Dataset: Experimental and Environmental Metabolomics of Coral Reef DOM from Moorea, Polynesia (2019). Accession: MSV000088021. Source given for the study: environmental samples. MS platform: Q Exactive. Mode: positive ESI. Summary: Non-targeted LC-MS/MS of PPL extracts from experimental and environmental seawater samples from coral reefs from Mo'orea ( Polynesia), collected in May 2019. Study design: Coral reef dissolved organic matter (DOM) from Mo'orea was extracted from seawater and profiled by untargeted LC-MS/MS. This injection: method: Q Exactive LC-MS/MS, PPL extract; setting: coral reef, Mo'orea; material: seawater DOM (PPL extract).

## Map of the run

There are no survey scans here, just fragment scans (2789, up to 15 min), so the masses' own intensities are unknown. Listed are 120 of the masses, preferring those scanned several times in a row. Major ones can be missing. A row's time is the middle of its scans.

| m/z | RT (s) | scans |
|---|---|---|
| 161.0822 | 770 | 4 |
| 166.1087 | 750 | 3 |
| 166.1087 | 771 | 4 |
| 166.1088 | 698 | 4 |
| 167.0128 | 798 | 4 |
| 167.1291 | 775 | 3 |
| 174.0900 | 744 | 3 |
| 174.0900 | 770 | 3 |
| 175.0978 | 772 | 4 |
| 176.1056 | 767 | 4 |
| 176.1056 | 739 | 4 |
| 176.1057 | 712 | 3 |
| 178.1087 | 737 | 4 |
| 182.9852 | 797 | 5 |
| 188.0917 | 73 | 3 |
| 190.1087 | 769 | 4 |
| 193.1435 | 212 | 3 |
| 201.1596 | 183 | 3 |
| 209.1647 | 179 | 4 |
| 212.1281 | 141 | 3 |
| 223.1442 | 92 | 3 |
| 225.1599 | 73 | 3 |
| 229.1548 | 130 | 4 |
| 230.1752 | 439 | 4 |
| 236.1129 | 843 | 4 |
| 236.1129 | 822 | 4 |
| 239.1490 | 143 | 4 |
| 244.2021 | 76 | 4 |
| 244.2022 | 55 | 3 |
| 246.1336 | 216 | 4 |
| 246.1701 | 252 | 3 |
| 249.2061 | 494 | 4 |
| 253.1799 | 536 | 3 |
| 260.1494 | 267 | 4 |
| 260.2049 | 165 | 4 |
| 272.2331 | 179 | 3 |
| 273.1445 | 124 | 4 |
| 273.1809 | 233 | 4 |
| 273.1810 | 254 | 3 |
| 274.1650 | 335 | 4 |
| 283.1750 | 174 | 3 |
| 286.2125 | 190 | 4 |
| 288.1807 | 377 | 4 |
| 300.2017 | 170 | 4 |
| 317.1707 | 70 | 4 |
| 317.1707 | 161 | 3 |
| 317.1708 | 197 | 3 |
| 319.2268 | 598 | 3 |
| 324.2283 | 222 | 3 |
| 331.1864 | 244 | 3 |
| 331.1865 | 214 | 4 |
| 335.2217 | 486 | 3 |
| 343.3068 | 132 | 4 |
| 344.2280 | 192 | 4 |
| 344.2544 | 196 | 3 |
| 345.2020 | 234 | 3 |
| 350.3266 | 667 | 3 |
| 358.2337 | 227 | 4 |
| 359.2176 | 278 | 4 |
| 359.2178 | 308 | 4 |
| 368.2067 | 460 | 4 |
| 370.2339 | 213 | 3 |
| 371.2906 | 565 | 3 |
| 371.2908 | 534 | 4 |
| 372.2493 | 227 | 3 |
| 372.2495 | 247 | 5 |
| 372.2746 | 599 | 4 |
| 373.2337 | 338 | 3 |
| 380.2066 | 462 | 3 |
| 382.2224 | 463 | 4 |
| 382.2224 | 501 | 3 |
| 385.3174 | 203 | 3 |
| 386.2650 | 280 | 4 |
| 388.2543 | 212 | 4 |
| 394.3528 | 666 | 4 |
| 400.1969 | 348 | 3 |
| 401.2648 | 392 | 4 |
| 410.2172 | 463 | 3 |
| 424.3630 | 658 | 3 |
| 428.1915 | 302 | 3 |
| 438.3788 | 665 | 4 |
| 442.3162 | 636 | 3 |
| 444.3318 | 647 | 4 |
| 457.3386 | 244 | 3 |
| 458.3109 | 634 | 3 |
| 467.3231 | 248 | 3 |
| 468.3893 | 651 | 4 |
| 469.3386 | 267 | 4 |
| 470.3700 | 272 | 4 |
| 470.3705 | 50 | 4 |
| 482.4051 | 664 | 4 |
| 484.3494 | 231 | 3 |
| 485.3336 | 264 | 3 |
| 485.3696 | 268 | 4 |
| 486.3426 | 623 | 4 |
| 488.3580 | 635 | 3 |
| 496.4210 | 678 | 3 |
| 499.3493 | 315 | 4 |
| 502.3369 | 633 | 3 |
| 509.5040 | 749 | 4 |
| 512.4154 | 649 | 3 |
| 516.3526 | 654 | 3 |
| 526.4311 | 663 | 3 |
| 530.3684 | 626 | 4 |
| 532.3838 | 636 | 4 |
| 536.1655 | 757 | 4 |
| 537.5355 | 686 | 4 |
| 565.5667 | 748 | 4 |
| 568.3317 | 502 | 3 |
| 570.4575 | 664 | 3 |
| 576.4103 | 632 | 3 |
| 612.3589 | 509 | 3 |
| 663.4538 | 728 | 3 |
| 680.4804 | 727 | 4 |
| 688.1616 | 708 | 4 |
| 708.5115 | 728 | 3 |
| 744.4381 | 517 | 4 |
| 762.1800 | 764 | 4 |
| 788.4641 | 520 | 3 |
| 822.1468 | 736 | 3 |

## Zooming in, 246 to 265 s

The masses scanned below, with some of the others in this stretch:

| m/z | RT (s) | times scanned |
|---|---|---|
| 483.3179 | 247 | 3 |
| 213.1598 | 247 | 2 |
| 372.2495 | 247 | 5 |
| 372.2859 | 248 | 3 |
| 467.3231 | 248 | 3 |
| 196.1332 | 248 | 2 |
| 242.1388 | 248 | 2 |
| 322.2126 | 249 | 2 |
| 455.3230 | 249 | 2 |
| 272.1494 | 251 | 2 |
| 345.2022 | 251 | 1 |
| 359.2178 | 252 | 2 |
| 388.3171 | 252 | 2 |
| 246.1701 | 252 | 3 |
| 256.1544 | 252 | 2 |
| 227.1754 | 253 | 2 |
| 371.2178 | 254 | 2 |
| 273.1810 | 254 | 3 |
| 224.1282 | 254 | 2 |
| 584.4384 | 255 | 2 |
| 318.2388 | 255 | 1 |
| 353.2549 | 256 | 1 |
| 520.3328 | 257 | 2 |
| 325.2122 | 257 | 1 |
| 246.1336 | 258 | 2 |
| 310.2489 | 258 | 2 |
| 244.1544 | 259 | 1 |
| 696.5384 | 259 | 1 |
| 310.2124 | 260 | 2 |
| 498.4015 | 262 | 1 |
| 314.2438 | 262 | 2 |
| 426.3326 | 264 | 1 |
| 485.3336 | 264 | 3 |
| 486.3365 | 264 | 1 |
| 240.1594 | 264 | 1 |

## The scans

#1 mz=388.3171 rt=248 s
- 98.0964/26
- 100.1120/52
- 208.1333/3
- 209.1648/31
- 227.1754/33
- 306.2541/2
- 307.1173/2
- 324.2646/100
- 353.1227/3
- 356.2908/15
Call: Ion C20H42N3O4+, likely [M+H]+ of C20H41N3O4; structure open.
Peak assignments: 356.2908: C19H38N3O3+ (CH4O lost); 324.2646: C18H34N3O2+; 227.1754: C12H23N2O2+; 209.1648: C12H21N2O+; 100.1120: C6H14N+; 98.0964: C6H12N+

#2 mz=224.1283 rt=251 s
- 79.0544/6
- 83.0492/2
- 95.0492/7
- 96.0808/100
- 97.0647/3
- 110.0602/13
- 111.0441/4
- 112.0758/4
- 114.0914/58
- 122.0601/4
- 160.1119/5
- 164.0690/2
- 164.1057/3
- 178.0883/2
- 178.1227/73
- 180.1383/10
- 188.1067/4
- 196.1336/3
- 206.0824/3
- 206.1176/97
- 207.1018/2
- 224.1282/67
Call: Ion formula C12H18NO3+; adduct and structure open.
Peak assignments: 224.1282: precursor; 206.1176: C12H16NO2+ (H2O lost); 188.1067: C12H14NO+ (2 H2O lost); 180.1383: C11H18NO+ (CO2 lost); 178.1227: C11H16NO+ (CH2O2 lost); 160.1119: C11H14N+ (CH2O2 + H2O lost); 122.0601: C7H8NO+; 114.0914: C6H12NO+; 111.0441: C6H7O2+; 110.0602: C6H8NO+; 96.0808: C6H10N+; 95.0492: C6H7O+; 79.0544: C6H7+

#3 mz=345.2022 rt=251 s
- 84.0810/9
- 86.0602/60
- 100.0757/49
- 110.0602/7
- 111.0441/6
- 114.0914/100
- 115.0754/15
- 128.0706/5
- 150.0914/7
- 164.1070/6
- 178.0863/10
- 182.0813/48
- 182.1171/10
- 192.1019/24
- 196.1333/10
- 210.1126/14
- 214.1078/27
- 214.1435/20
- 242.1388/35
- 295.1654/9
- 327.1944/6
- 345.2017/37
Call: Ion C16H29N2O6+, likely [M+H]+ of C16H28N2O6; structure open. Likely class: Carboxylic acids and derivatives.
Candidates for C16H28N2O6 [M+H]+, with the chance of each: O=C(O)CCCNC(=O)CCCCCCC(=O)NCCCC(=O)O: 0.15; O=C(O)CCCCCNC(=O)CCCCC(=O)NCCCC(=O)O (in silico): 0.14; none of these: 0.71
Peak assignments: 345.2017: precursor; 295.1654: C15H23N2O4+; 242.1388: C12H20NO4+; 214.1435: C11H20NO3+; 214.1078: C10H16NO4+; 210.1126: C11H16NO3+; 196.1333: C11H18NO2+; 182.1171: C10H16NO2+; 182.0813: C9H12NO3+; 178.0863: C10H12NO2+; 164.1070: C10H14NO+; 150.0914: C9H12NO+; 128.0706: C6H10NO2+; 115.0754: C6H11O2+; 114.0914: C6H12NO+; 111.0441: C6H7O2+; 110.0602: C6H8NO+; 100.0757: C5H10NO+; 86.0602: C4H8NO+; 84.0810: C5H10N+

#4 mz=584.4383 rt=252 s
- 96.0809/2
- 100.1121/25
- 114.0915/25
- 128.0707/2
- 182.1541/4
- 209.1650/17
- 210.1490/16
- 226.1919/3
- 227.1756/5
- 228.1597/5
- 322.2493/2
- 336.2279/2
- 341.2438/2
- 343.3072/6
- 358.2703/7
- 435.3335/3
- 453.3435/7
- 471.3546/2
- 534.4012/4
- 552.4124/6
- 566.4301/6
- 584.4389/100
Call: Ion C30H58N5O6+, likely [M+H]+ of C30H57N5O6; structure open. Likely class: Fatty Acyls.
Peak assignments: 584.4389: precursor; 552.4124: C29H54N5O5+ (CH4O lost); 534.4012: C29H52N5O4+; 471.3546: C24H47N4O5+; 453.3435: C24H45N4O4+; 435.3335: C24H43N4O3+; 358.2703: C18H36N3O4+; 343.3072: C18H39N4O2+; 341.2438: C18H33N2O4+; 336.2279: C18H30N3O3+; 322.2493: C18H32N3O2+; 228.1597: C12H22NO3+; 227.1756: C12H23N2O2+; 226.1919: C12H24N3O+; 210.1490: C12H20NO2+; 209.1650: C12H21N2O+; 182.1541: C11H20NO+; 128.0707: C6H10NO2+; 114.0915: C6H12NO+; 100.1121: C6H14N+; 96.0809: C6H10N+

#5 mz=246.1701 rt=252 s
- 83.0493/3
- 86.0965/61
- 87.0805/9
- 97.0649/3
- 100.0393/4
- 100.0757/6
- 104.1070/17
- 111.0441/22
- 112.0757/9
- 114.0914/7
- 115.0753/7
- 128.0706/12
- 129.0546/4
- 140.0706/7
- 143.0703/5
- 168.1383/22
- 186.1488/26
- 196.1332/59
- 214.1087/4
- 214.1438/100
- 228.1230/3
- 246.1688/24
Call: Ion formula C12H24NO4+; adduct and structure open.
Peak assignments: 246.1688: precursor; 214.1438: C11H20NO3+ (CH4O lost); 196.1332: C11H18NO2+; 186.1488: C10H20NO2+ (C2H4O2 lost); 168.1383: C10H18NO+ (C2H6O3 lost); 143.0703: C7H11O3+; 129.0546: C6H9O3+; 128.0706: C6H10NO2+; 115.0753: C6H11O2+; 114.0914: C6H12NO+; 112.0757: C6H10NO+; 111.0441: C6H7O2+; 104.1070: C5H14NO+; 100.0757: C5H10NO+; 87.0805: C5H11O+; 86.0965: C5H12N+

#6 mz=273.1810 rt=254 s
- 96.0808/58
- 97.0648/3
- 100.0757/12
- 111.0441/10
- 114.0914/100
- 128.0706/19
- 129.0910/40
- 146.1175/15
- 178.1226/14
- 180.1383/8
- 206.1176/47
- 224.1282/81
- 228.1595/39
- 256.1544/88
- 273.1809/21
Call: Ion formula C13H25N2O4+; adduct and structure open. Likely class: Fatty Acyls.
Peak assignments: 273.1809: precursor; 256.1544: C13H22NO4+ (NH3 lost); 228.1595: C12H22NO3+ (CH3NO lost); 224.1282: C12H18NO3+; 206.1176: C12H16NO2+; 180.1383: C11H18NO+ (C2H7NO3 lost); 178.1226: C11H16NO+; 146.1175: C7H16NO2+; 129.0910: C7H13O2+; 128.0706: C6H10NO2+; 114.0914: C6H12NO+; 111.0441: C6H7O2+; 100.0757: C5H10NO+; 96.0808: C6H10N+

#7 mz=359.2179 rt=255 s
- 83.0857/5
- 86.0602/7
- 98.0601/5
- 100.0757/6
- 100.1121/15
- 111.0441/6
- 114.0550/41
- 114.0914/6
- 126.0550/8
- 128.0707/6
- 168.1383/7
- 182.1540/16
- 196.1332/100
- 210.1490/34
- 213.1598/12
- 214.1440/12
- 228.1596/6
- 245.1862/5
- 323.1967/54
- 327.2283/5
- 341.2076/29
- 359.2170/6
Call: Ion C17H31N2O6+, likely [M+H]+ of C17H30N2O6; structure open.
Candidates for C17H30N2O6 [M+H]+, with the chance of each: O=C(O)CCCCC(=O)NCCCCCCNC(=O)CCCC(=O)O (in silico): 0.13; none of these: 0.87
Peak assignments: 359.2170: precursor; 341.2076: C17H29N2O5+ (H2O lost); 323.1967: C17H27N2O4+ (2 H2O lost); 245.1862: C12H25N2O3+; 228.1596: C12H22NO3+; 214.1440: C11H20NO3+; 213.1598: C11H21N2O2+; 210.1490: C12H20NO2+; 196.1332: C11H18NO2+; 182.1540: C11H20NO+; 168.1383: C10H18NO+; 128.0707: C6H10NO2+; 126.0550: C6H8NO2+; 114.0914: C6H12NO+; 114.0550: C5H8NO2+; 111.0441: C6H7O2+; 100.1121: C6H14N+; 100.0757: C5H10NO+; 98.0601: C5H8NO+; 86.0602: C4H8NO+; 83.0857: C6H11+

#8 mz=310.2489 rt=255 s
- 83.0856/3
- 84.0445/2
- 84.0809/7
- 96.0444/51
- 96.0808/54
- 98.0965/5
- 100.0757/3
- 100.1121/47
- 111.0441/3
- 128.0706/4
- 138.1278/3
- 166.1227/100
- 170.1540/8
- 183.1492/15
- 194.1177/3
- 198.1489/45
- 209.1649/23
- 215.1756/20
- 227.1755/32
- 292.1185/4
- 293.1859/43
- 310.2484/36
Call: Ion formula probably C17H32N3O2+.
Peak assignments: 310.2484: precursor; 227.1755: C12H23N2O2+ (C5H9N lost); 215.1756: C11H23N2O2+ (C6H9N lost); 209.1649: C12H21N2O+; 198.1489: C11H20NO2+; 183.1492: C10H19N2O+; 170.1540: C10H20NO+; 166.1227: C10H16NO+; 128.0706: C6H10NO2+; 100.1121: C6H14N+; 98.0965: C6H12N+; 96.0808: C6H10N+; 96.0444: C5H6NO+; 84.0809: C5H10N+

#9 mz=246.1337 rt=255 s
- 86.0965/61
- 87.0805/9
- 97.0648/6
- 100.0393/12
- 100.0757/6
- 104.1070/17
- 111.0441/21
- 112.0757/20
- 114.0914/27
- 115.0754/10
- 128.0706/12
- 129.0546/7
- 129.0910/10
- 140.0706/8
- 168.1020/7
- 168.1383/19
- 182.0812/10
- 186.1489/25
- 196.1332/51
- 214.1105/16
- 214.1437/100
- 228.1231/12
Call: Ion C11H20NO5+, likely [M+H]+ of C11H19NO5; structure open.
Peak assignments: 228.1231: C11H18NO4+ (H2O lost); 182.0812: C9H12NO3+; 168.1383: C10H18NO+ (CH2O4 lost); 168.1020: C9H14NO2+ (C2H6O3 lost); 140.0706: C7H10NO2+; 129.0910: C7H13O2+; 129.0546: C6H9O3+; 128.0706: C6H10NO2+; 115.0754: C6H11O2+; 114.0914: C6H12NO+; 112.0757: C6H10NO+; 111.0441: C6H7O2+; 104.1070: C5H14NO+; 100.0757: C5H10NO+; 100.0393: C4H6NO2+; 97.0648: C6H9O+; 87.0805: C5H11O+; 86.0965: C5H12N+

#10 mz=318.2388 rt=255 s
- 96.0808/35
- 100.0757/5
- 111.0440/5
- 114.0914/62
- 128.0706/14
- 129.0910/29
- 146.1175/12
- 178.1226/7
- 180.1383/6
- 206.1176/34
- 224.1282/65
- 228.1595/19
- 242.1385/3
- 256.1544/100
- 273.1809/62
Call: Precursor loses C2H7N to 273.1809. Fragments with one fitting formula: 146.1175 C7H16NO2+, 129.0910 C7H13O2+, 128.0706 C6H10NO2+, 114.0914 C6H12NO+, 111.0440 C6H7O2+, 100.0757 C5H10NO+, 96.0808 C6H10N+. Ranked ion formulas (unconfirmed): C15H32N3O4+, score 0.39.

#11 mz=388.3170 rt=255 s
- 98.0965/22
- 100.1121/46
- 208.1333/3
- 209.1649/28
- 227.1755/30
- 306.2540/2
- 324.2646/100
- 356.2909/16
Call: Ion C20H42N3O4+, likely [M+H]+ of C20H41N3O4; structure open.
Peak assignments: 356.2909: C19H38N3O3+ (CH4O lost); 324.2646: C18H34N3O2+; 227.1755: C12H23N2O2+; 209.1649: C12H21N2O+; 100.1121: C6H14N+; 98.0965: C6H12N+

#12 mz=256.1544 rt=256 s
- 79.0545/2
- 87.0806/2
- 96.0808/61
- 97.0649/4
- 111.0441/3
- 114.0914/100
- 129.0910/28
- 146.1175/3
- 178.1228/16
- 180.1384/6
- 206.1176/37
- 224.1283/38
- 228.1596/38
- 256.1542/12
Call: Ion formula C13H22NO4+; adduct and structure open. Likely class: Fatty Acyls.
Peak assignments: 256.1542: precursor; 228.1596: C12H22NO3+ (CO lost); 224.1283: C12H18NO3+ (CH4O lost); 206.1176: C12H16NO2+; 180.1384: C11H18NO+ (C2H4O3 lost); 178.1228: C11H16NO+ (C2H6O3 lost); 129.0910: C7H13O2+; 114.0914: C6H12NO+; 96.0808: C6H10N+

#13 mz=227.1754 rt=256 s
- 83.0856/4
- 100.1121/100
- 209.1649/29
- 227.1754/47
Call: Ion formula C12H23N2O2+; adduct and structure open.
Peak assignments: 227.1754: precursor; 209.1649: C12H21N2O+ (H2O lost); 100.1121: C6H14N+; 83.0856: C6H11+

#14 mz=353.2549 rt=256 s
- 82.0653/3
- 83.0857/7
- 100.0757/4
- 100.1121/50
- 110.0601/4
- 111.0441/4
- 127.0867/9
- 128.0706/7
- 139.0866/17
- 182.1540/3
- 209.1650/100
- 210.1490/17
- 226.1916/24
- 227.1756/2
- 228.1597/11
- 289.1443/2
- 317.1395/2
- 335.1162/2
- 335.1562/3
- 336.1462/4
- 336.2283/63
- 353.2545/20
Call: Ion formula C18H33N4O3+; adduct and structure open.
Peak assignments: 353.2545: precursor; 336.2283: C18H30N3O3+ (NH3 lost); 228.1597: C12H22NO3+; 226.1916: C12H24N3O+; 210.1490: C12H20NO2+; 209.1650: C12H21N2O+; 139.0866: C7H11N2O+; 128.0706: C6H10NO2+; 127.0867: C6H11N2O+; 110.0601: C6H8NO+; 100.1121: C6H14N+; 83.0857: C6H11+

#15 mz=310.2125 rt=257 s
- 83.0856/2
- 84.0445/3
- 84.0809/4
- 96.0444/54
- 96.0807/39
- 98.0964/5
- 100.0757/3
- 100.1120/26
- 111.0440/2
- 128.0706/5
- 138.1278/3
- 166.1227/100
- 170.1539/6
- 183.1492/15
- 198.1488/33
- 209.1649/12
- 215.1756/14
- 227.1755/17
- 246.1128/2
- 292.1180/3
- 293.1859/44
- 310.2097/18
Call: Ion formula C16H28N3O3+; adduct and structure open.
Peak assignments: 310.2097: precursor; 293.1859: C16H25N2O3+ (NH3 lost); 227.1755: C12H23N2O2+ (C4H5NO lost); 215.1756: C11H23N2O2+ (C5H5NO lost); 209.1649: C12H21N2O+; 198.1488: C11H20NO2+; 183.1492: C10H19N2O+; 170.1539: C10H20NO+; 166.1227: C10H16NO+; 128.0706: C6H10NO2+; 100.1120: C6H14N+; 98.0964: C6H12N+; 96.0807: C6H10N+; 96.0444: C5H6NO+; 84.0809: C5H10N+

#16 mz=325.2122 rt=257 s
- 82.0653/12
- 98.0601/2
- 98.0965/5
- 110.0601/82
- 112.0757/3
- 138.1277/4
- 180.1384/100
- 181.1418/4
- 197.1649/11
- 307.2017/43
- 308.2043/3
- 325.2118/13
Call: Ion formula C17H29N2O4+; adduct and structure open.
Peak assignments: 325.2118: precursor; 307.2017: C17H27N2O3+ (H2O lost); 197.1649: C11H21N2O+; 180.1384: C11H18NO+; 110.0601: C6H8NO+; 98.0965: C6H12N+; 82.0653: C5H8N+

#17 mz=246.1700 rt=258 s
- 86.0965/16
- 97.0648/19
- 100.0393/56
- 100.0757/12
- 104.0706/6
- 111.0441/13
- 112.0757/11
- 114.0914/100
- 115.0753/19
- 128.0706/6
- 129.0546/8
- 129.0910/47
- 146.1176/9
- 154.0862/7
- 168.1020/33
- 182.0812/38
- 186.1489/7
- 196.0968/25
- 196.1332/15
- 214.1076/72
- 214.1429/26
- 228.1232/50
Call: Ion formula C12H24NO4+; adduct and structure open.
Peak assignments: 214.1429: C11H20NO3+ (CH4O lost); 196.1332: C11H18NO2+; 186.1489: C10H20NO2+ (C2H4O2 lost); 168.1020: C9H14NO2+; 146.1176: C7H16NO2+; 129.0910: C7H13O2+; 129.0546: C6H9O3+; 128.0706: C6H10NO2+; 115.0753: C6H11O2+; 114.0914: C6H12NO+; 112.0757: C6H10NO+; 111.0441: C6H7O2+; 104.0706: C4H10NO2+; 100.0757: C5H10NO+; 100.0393: C4H6NO2+; 97.0648: C6H9O+; 86.0965: C5H12N+

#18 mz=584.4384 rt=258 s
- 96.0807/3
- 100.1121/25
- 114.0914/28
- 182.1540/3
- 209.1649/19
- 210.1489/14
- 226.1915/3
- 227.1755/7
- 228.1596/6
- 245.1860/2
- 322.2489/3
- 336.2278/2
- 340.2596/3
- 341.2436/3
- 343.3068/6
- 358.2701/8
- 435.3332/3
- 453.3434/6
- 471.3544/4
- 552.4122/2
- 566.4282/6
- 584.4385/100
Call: Ion C30H58N5O6+, likely [M+H]+ of C30H57N5O6; structure open. Likely class: Fatty Acyls.
Peak assignments: 584.4385: precursor; 566.4282: C30H56N5O5+ (H2O lost); 552.4122: C29H54N5O5+ (CH4O lost); 471.3544: C24H47N4O5+; 453.3434: C24H45N4O4+; 435.3332: C24H43N4O3+; 358.2701: C18H36N3O4+; 343.3068: C18H39N4O2+; 341.2436: C18H33N2O4+; 340.2596: C18H34N3O3+; 336.2278: C18H30N3O3+; 322.2489: C18H32N3O2+; 245.1860: C12H25N2O3+; 228.1596: C12H22NO3+; 227.1755: C12H23N2O2+; 226.1915: C12H24N3O+; 210.1489: C12H20NO2+; 209.1649: C12H21N2O+; 182.1540: C11H20NO+; 114.0914: C6H12NO+; 100.1121: C6H14N+; 96.0807: C6H10N+

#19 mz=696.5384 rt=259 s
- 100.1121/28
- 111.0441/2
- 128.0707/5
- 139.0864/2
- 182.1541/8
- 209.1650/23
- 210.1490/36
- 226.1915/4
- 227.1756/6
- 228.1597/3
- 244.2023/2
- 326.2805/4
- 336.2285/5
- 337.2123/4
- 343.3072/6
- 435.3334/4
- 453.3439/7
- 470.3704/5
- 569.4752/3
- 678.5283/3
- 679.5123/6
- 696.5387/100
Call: Ion formula probably C36H70N7O6+.
Peak assignments: 696.5387: precursor; 679.5123: C36H67N6O6+ (NH3 lost); 678.5283: C36H68N7O5+ (H2O lost); 569.4752: C30H61N6O4+; 470.3704: C24H48N5O4+; 453.3439: C24H45N4O4+; 435.3334: C24H43N4O3+; 343.3072: C18H39N4O2+; 337.2123: C18H29N2O4+; 336.2285: C18H30N3O3+; 326.2805: C18H36N3O2+; 244.2023: C12H26N3O2+; 228.1597: C12H22NO3+; 227.1756: C12H23N2O2+; 226.1915: C12H24N3O+; 210.1490: C12H20NO2+; 209.1650: C12H21N2O+; 182.1541: C11H20NO+; 139.0864: C7H11N2O+; 128.0707: C6H10NO2+; 111.0441: C6H7O2+; 100.1121: C6H14N+

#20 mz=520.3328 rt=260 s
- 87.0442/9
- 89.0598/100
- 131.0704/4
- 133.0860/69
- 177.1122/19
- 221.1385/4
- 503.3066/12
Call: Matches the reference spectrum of undecaethylene glycol. Formula C22H46O12, ion [M+NH4]+, structure OCCOCCOCCOCCOCCOCCOCCOCCOCCOCCOCCO. Compound class: Organic oxygen compounds / Organooxygen compounds.
Peak assignments: 503.3066: C22H47O12+ (NH3 lost); 221.1385: C10H21O5+; 177.1122: C8H17O4+; 133.0860: C6H13O3+; 131.0704: C6H11O3+; 89.0598: C4H9O2+; 87.0442: C4H7O2+

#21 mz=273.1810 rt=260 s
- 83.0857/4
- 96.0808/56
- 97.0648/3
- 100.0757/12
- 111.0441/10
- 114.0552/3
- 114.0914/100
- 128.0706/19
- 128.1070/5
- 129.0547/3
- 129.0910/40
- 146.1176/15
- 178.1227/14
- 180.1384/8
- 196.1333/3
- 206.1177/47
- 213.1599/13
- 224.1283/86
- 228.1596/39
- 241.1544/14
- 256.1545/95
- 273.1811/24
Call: Ion C13H25N2O4+, likely [M+H]+ of C13H24N2O4; structure open. Likely class: Fatty Acyls.
Candidates for C13H24N2O4 [M+H]+, with the chance of each: COC(=O)CCCCCNC(=O)CCCCC(N)=O (in silico): 0.19; none of these: 0.81
Peak assignments: 273.1811: precursor; 256.1545: C13H22NO4+ (NH3 lost); 241.1544: C12H21N2O3+ (CH4O lost); 228.1596: C12H22NO3+ (CH3NO lost); 224.1283: C12H18NO3+; 213.1599: C11H21N2O2+ (C2H4O2 lost); 206.1177: C12H16NO2+; 180.1384: C11H18NO+ (C2H7NO3 lost); 178.1227: C11H16NO+; 146.1176: C7H16NO2+; 129.0910: C7H13O2+; 128.1070: C7H14NO+; 128.0706: C6H10NO2+; 114.0914: C6H12NO+; 111.0441: C6H7O2+; 100.0757: C5H10NO+; 96.0808: C6H10N+

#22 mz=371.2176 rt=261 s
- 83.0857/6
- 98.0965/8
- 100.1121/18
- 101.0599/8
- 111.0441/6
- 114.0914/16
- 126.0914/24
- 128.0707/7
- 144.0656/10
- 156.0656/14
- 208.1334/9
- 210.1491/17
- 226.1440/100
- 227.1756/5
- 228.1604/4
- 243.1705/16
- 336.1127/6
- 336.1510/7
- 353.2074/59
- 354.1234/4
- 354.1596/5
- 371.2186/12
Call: Ion C18H31N2O6+, likely [M+H]+ of C18H30N2O6; structure open.
Peak assignments: 371.2186: precursor; 353.2074: C18H29N2O5+ (H2O lost); 243.1705: C12H23N2O3+; 228.1604: C12H22NO3+; 227.1756: C12H23N2O2+; 226.1440: C12H20NO3+; 210.1491: C12H20NO2+; 208.1334: C12H18NO2+; 156.0656: C7H10NO3+; 144.0656: C6H10NO3+; 128.0707: C6H10NO2+; 126.0914: C7H12NO+; 114.0914: C6H12NO+; 111.0441: C6H7O2+; 101.0599: C5H9O2+; 100.1121: C6H14N+; 98.0965: C6H12N+; 83.0857: C6H11+

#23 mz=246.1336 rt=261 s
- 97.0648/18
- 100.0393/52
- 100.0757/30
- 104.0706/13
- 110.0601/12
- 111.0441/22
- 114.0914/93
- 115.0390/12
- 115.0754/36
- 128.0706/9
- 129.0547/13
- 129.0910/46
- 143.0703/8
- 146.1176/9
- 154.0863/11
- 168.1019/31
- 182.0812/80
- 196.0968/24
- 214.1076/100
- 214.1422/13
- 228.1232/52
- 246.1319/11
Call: Ion C11H20NO5+, likely [M+H]+ of C11H19NO5; structure open.
Peak assignments: 246.1319: precursor; 228.1232: C11H18NO4+ (H2O lost); 214.1076: C10H16NO4+ (CH4O lost); 196.0968: C10H14NO3+; 182.0812: C9H12NO3+; 168.1019: C9H14NO2+ (C2H6O3 lost); 154.0863: C8H12NO2+ (C3H8O3 lost); 146.1176: C7H16NO2+; 143.0703: C7H11O3+; 129.0910: C7H13O2+; 129.0547: C6H9O3+; 128.0706: C6H10NO2+; 115.0754: C6H11O2+; 115.0390: C5H7O3+; 114.0914: C6H12NO+; 111.0441: C6H7O2+; 110.0601: C6H8NO+; 104.0706: C4H10NO2+; 100.0757: C5H10NO+; 100.0393: C4H6NO2+; 97.0648: C6H9O+

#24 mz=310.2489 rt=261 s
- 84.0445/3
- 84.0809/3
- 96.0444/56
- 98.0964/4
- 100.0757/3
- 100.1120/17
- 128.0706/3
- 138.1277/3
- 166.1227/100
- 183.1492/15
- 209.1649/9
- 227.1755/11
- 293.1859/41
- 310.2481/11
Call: Ion formula probably C17H32N3O2+.
Peak assignments: 310.2481: precursor; 227.1755: C12H23N2O2+ (C5H9N lost); 209.1649: C12H21N2O+; 183.1492: C10H19N2O+; 166.1227: C10H16NO+; 100.1120: C6H14N+; 98.0964: C6H12N+; 96.0444: C5H6NO+

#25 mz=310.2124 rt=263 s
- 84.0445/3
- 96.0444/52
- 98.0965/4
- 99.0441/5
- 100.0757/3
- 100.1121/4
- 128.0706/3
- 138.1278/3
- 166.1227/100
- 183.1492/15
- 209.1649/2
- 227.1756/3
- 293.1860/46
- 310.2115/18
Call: Ion formula C16H28N3O3+; adduct and structure open.
Peak assignments: 310.2115: precursor; 293.1860: C16H25N2O3+ (NH3 lost); 183.1492: C10H19N2O+; 166.1227: C10H16NO+; 100.1121: C6H14N+; 99.0441: C5H7O2+; 98.0965: C6H12N+; 96.0444: C5H6NO+

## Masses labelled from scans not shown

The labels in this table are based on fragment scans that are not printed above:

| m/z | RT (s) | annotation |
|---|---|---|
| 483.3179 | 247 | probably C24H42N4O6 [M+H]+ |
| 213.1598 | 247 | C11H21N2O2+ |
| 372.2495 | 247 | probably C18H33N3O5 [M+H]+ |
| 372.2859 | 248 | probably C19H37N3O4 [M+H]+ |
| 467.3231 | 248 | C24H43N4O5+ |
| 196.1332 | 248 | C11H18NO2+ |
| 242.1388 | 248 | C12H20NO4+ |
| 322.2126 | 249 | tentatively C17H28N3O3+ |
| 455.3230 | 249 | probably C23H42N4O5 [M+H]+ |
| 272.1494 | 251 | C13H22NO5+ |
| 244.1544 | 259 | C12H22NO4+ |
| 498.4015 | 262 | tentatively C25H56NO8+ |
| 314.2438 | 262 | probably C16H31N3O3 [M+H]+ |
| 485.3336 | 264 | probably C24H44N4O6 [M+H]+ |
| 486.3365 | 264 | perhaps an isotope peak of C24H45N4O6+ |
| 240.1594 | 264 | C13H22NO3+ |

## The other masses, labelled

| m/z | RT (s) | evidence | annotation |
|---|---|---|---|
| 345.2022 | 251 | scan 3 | probably C16H28N2O6 [M+H]+ |
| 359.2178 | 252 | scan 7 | probably C17H30N2O6 [M+H]+ |
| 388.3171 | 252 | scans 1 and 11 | probably C20H41N3O4 [M+H]+ |
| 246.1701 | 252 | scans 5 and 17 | C12H24NO4+ |
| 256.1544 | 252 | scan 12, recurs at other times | C13H22NO4+ (perhaps background, or a peak's tail) |
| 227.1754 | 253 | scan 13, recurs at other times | C12H23N2O2+ (perhaps background, or a peak's tail) |
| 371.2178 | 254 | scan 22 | probably C18H30N2O6 [M+H]+ |
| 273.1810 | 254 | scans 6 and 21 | probably C13H24N2O4 [M+H]+ |
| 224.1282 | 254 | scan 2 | C12H18NO3+ |
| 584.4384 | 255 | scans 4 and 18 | probably C30H57N5O6 [M+H]+ |
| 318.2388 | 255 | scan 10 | unknown |
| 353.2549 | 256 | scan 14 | C18H33N4O3+ |
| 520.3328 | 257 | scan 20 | putatively undecaethylene glycol, C22H46O12 [M+NH4]+, usually a lab contaminant |
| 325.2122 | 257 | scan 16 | C17H29N2O4+ |
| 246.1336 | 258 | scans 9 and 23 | probably C11H19NO5 [M+H]+ |
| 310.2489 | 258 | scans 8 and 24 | tentatively C17H32N3O2+ |
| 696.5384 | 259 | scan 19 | tentatively C36H70N7O6+ |
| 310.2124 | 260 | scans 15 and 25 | C16H28N3O3+ |
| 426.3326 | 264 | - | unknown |